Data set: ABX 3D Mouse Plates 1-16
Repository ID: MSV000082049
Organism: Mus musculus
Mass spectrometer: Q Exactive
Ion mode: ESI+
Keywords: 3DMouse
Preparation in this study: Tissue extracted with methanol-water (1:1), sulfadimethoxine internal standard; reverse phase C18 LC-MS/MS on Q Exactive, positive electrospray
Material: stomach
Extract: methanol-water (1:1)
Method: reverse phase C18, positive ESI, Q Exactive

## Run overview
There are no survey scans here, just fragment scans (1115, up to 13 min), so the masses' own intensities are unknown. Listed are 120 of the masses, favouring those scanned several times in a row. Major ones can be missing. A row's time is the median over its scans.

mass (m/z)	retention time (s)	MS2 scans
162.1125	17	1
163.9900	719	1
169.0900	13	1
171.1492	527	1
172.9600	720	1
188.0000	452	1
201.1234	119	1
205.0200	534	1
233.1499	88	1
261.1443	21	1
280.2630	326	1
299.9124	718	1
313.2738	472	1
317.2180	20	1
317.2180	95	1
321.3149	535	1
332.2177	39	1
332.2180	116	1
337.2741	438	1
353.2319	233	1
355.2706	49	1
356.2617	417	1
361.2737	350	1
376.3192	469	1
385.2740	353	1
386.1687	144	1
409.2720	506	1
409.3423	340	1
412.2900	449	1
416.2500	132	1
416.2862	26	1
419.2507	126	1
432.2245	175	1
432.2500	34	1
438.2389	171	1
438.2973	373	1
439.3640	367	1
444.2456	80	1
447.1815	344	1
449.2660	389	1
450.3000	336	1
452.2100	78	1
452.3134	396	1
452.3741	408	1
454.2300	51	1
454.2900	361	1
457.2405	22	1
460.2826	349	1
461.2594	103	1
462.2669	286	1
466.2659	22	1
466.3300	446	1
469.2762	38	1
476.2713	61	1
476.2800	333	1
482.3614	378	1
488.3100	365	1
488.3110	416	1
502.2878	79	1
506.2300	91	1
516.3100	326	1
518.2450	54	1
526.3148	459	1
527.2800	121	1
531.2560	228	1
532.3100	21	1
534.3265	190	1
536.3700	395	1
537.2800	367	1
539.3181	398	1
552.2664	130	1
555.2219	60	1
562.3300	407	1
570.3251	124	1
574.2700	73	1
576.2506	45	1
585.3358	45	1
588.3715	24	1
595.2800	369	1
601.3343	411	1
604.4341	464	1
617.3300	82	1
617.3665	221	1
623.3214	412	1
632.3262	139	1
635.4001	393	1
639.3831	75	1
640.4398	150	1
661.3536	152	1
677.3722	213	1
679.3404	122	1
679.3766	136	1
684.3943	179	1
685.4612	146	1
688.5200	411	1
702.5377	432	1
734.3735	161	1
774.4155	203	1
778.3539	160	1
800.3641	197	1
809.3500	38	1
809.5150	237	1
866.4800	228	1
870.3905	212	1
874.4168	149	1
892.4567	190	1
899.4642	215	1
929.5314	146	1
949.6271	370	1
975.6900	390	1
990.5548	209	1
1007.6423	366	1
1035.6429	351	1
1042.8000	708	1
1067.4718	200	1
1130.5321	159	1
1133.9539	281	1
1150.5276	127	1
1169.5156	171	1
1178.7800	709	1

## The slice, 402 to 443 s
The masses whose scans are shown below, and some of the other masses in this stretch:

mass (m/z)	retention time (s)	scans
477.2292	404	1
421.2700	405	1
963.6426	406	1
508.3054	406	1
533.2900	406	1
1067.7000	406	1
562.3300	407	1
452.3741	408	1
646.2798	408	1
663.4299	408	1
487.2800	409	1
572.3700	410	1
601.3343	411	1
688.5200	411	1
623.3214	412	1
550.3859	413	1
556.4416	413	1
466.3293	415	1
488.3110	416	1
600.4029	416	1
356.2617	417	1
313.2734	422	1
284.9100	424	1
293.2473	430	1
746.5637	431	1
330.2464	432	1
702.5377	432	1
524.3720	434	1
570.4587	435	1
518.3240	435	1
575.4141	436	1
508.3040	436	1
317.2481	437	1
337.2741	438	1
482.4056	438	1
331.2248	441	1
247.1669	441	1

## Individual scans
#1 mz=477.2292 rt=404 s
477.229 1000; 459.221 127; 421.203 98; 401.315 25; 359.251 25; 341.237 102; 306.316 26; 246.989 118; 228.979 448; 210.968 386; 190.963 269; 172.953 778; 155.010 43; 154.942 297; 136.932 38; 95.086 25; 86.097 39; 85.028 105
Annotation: Fragments with one fitting formula: 86.097 C5H12N+, 85.028 C4H5O2+. No formula scored well. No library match.

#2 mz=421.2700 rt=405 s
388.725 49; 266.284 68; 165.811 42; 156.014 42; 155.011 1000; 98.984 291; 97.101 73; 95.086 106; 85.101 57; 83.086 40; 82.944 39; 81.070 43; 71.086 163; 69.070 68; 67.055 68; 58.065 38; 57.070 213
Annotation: Best ion formula, uncertain: C21H42O6P+.
Annotated peaks: 57.070 C4H9+; 67.055 C5H7+; 69.070 C5H9+; 71.086 C5H11+; 81.070 C6H9+; 83.086 C6H11+; 85.101 C6H13+; 95.086 C7H11+; 97.101 C7H13+; 98.984 H4O4P+; 155.011 C3H8O5P+
Candidates for C21H41O6P [M+H]+, with the chance of each: CPA(18:0/0:0), CCCCCCCCCCCCCCCCCC(=O)OCC1COP(=O)(O)O1 (41%); something else (59%)

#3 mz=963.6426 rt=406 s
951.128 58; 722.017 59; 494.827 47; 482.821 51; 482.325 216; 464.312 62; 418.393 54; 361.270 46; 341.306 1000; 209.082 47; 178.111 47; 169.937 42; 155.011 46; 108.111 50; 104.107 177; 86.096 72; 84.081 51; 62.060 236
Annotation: Best ion formula, uncertain: C46H97N2O14P2+.
Annotated peaks: 62.060 C2H8NO+; 84.081 C5H10N+; 86.096 C5H12N+; 104.107 C5H14NO+; 155.011 C3H8O5P+; 341.306 C21H41O3+; 361.270 C18H37N2O5+; 464.312 C23H47NO6P+

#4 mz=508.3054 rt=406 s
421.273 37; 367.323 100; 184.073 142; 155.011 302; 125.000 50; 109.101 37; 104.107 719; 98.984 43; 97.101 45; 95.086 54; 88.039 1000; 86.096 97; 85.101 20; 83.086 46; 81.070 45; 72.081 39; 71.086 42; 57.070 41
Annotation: Best ion formula, uncertain: C24H47NO8P+. Class: Glycerophospholipids.
Annotated peaks: 57.070 C4H9+; 71.086 C5H11+; 81.070 C6H9+; 83.086 C6H11+; 86.096 C5H12N+; 88.039 C3H6NO2+; 95.086 C7H11+; 97.101 C7H13+; 98.984 H4O4P+; 104.107 C5H14NO+; 125.000 C2H6O4P+; 155.011 C3H8O5P+; 184.073 C5H15NO4P+

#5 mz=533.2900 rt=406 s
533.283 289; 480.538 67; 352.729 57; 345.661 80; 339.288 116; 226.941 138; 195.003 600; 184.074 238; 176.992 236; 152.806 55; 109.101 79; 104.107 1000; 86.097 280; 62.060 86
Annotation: Fragments with one fitting formula: 109.101 C8H13+, 104.107 C5H14NO+, 86.097 C5H12N+, 62.060 C2H8NO+. Possible markers: 104.107 (choline). No formula scored well. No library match.

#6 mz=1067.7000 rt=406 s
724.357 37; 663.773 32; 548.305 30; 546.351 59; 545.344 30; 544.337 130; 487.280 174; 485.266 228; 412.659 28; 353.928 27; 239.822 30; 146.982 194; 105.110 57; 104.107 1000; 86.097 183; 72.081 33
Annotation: Fragments with one fitting formula: 104.107 C5H14NO+, 86.097 C5H12N+. Possible markers: 104.107 (choline), 86.097 (leucine or isoleucine immonium). No formula scored well. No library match.

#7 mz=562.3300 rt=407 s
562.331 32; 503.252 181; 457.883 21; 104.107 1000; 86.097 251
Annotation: A weak lead: LPC 18:0, C26H54NO7P, [M+K]+.
Annotated peaks: 86.097 C5H12N+; 104.107 C5H14NO+; 503.252 C23H45KO7P+; 562.331 C26H54KNO7P+ (precursor)

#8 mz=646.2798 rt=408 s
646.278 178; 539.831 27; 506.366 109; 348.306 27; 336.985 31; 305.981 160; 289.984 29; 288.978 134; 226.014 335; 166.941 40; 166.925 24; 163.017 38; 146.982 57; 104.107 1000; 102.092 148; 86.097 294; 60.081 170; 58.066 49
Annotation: Fragments with one fitting formula: 104.107 C5H14NO+, 102.092 C5H12NO+, 86.097 C5H12N+, 60.081 C3H10N+. Possible markers: 104.107 (choline), 86.097 (leucine or isoleucine immonium). No formula scored well. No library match.

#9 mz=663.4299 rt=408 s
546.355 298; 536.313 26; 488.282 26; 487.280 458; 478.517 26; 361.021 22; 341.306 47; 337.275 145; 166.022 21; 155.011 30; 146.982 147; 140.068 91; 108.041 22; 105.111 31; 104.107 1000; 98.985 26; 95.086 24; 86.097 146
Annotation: Best ion formula, uncertain: C31H65N2NaO9P+. This ion alone may not settle the call.
Annotated peaks: 86.097 C5H12N+; 104.107 C5H14NO+; 140.068 C5H11NNaO2+; 146.982 C2H5NaO4P+

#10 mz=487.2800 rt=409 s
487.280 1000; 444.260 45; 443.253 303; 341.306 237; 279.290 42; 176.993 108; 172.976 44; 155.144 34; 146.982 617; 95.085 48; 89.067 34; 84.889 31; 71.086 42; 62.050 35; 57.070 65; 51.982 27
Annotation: Ion C23H45NaO7P+, likely [M+Na]+ of C23H45O7P; structure open. Class: Glycerophospholipids.
Annotated peaks: 57.070 C4H9+; 71.086 C5H11+; 95.085 C7H11+; 146.982 C2H5NaO4P+; 155.144 C10H19O+; 176.993 C3H7NaO5P+; 341.306 C21H41O3+; 443.253 C21H41NaO6P+; 487.280 C23H45NaO7P+ (precursor)
Candidates for C23H45O7P [M+Na]+, with the chance of each: CCCCCCCCCCCCCCCCCC(=O)OCC(O)COP1(=O)OCCO1 (in silico) (19%); something else (81%)

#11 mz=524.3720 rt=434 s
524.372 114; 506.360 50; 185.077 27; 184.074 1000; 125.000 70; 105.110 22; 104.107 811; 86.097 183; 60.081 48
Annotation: Level 3: LPC 18:0 | C26H54NO7P | [M+H]+. Branching and the place of the chain on the backbone are not determined.
Annotated peaks: 60.081 C3H10N+; 86.097 C5H12N+; 104.107 C5H14NO+; 125.000 C2H6O4P+; 184.074 C5H15NO4P+; 506.360 C26H53NO6P+; 524.372 C26H55NO7P+ (precursor)

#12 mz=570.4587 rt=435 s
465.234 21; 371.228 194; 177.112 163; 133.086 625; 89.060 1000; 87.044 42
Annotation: Ion C29H64NO9+, likely [M+NH4]+ of C29H60O9; structure open. Class: Organooxygen compounds.
Annotated peaks: 87.044 C4H7O2+; 89.060 C4H9O2+; 133.086 C6H13O3+; 177.112 C8H17O4+; 371.228 C16H35O9+
Candidates for C29H60O9 [M+NH4]+, with the chance of each: CCCCCCCCCCCC(C)OCCOCCOCCOCCOCCOCCOCCOCCO (26%); CCCCCCCCCCCCCOCCOCCOCCOCCOCCOCCOCCOCCO (14%); CCCCCCCCCCC(CC)OCCOCCOCCOCCOCCOCCOCCOCCO (in silico) (4%); CCCCCCC(CCCCCC)OCCOCCOCCOCCOCCOCCOCCOCCO (in silico) (3%); something else (53%)

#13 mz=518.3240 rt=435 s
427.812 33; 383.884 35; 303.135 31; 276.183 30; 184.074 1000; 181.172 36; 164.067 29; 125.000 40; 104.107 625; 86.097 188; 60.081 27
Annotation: LPC 18:3, C26H48NO7P, [M+H]+; lysophosphatidylcholine by its class-specific fragments. Double-bond position and branching are not determined.
Annotated peaks: 86.097 C5H12N+; 104.107 C5H14NO+; 184.074 C5H15NO4P+

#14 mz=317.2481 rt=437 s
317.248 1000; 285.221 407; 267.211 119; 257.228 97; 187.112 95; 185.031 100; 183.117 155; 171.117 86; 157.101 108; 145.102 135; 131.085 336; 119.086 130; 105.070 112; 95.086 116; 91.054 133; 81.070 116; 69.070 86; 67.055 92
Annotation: The ion is C21H33O2+.
Annotated peaks: 67.055 C5H7+; 69.070 C5H9+; 81.070 C6H9+; 91.054 C7H7+; 95.086 C7H11+; 105.070 C8H9+; 119.086 C9H11+; 131.085 C10H11+; 145.102 C11H13+; 157.101 C12H13+; 171.117 C13H15+; 187.112 C13H15O+; 257.228 C19H29+; 267.211 C20H27+; 285.221 C20H29O+; 317.248 C21H33O2+ (precursor)

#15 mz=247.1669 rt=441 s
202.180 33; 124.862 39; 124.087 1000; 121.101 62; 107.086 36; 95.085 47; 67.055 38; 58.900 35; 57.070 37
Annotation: The ion is C12H19N6+.
Annotated peaks: 95.085 C7H11+; 124.087 C6H10N3+

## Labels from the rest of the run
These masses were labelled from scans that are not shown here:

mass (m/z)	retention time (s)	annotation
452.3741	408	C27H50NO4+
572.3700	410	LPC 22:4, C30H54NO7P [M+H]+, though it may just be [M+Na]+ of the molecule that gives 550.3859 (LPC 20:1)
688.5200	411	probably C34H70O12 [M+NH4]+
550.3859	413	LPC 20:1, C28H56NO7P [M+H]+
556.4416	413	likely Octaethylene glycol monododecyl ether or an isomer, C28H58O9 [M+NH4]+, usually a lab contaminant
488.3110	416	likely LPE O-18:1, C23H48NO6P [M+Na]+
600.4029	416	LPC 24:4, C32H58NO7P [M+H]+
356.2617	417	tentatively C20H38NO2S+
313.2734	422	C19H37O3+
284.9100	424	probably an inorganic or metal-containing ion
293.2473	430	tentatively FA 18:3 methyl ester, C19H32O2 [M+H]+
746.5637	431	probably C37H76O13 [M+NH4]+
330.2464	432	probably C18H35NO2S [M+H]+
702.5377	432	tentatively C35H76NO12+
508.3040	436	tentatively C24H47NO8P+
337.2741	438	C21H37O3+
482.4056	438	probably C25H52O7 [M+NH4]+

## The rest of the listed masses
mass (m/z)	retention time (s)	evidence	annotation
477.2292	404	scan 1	unknown
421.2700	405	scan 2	tentatively C21H42O6P+
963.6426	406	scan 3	tentatively C46H97N2O14P2+
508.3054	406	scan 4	tentatively C24H47NO8P+
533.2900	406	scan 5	unknown
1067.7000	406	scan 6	unknown
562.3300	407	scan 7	tentatively LPC 18:0, C26H54NO7P [M+K]+
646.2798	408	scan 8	unknown
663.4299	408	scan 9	tentatively C31H65N2NaO9P+
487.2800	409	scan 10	probably C23H45O7P [M+Na]+
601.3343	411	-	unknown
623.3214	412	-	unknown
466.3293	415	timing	probably [M+H]+ of the molecule that gives 488.3110 (likely LPE O-18:1)
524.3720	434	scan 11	LPC 18:0, C26H54NO7P [M+H]+
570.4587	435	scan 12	probably C29H60O9 [M+NH4]+
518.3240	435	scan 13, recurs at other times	LPC 18:3, C26H48NO7P [M+H]+ (perhaps background, or a peak's tail)
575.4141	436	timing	probably [M+Na]+ of the molecule that gives 570.4587 (C29H60O9)
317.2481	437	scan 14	C21H33O2+
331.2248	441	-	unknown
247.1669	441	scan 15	C12H19N6+

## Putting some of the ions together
- At 416 s, 2 masses probably come from one molecule, likely LPE O-18:1 (C23H48NO6P): 488.3110 [M+Na]+ and 466.3293 [M+H]+.
- At 435 s, 2 masses probably come from one molecule, C29H60O9: 570.4587 [M+NH4]+ and 575.4141 [M+Na]+.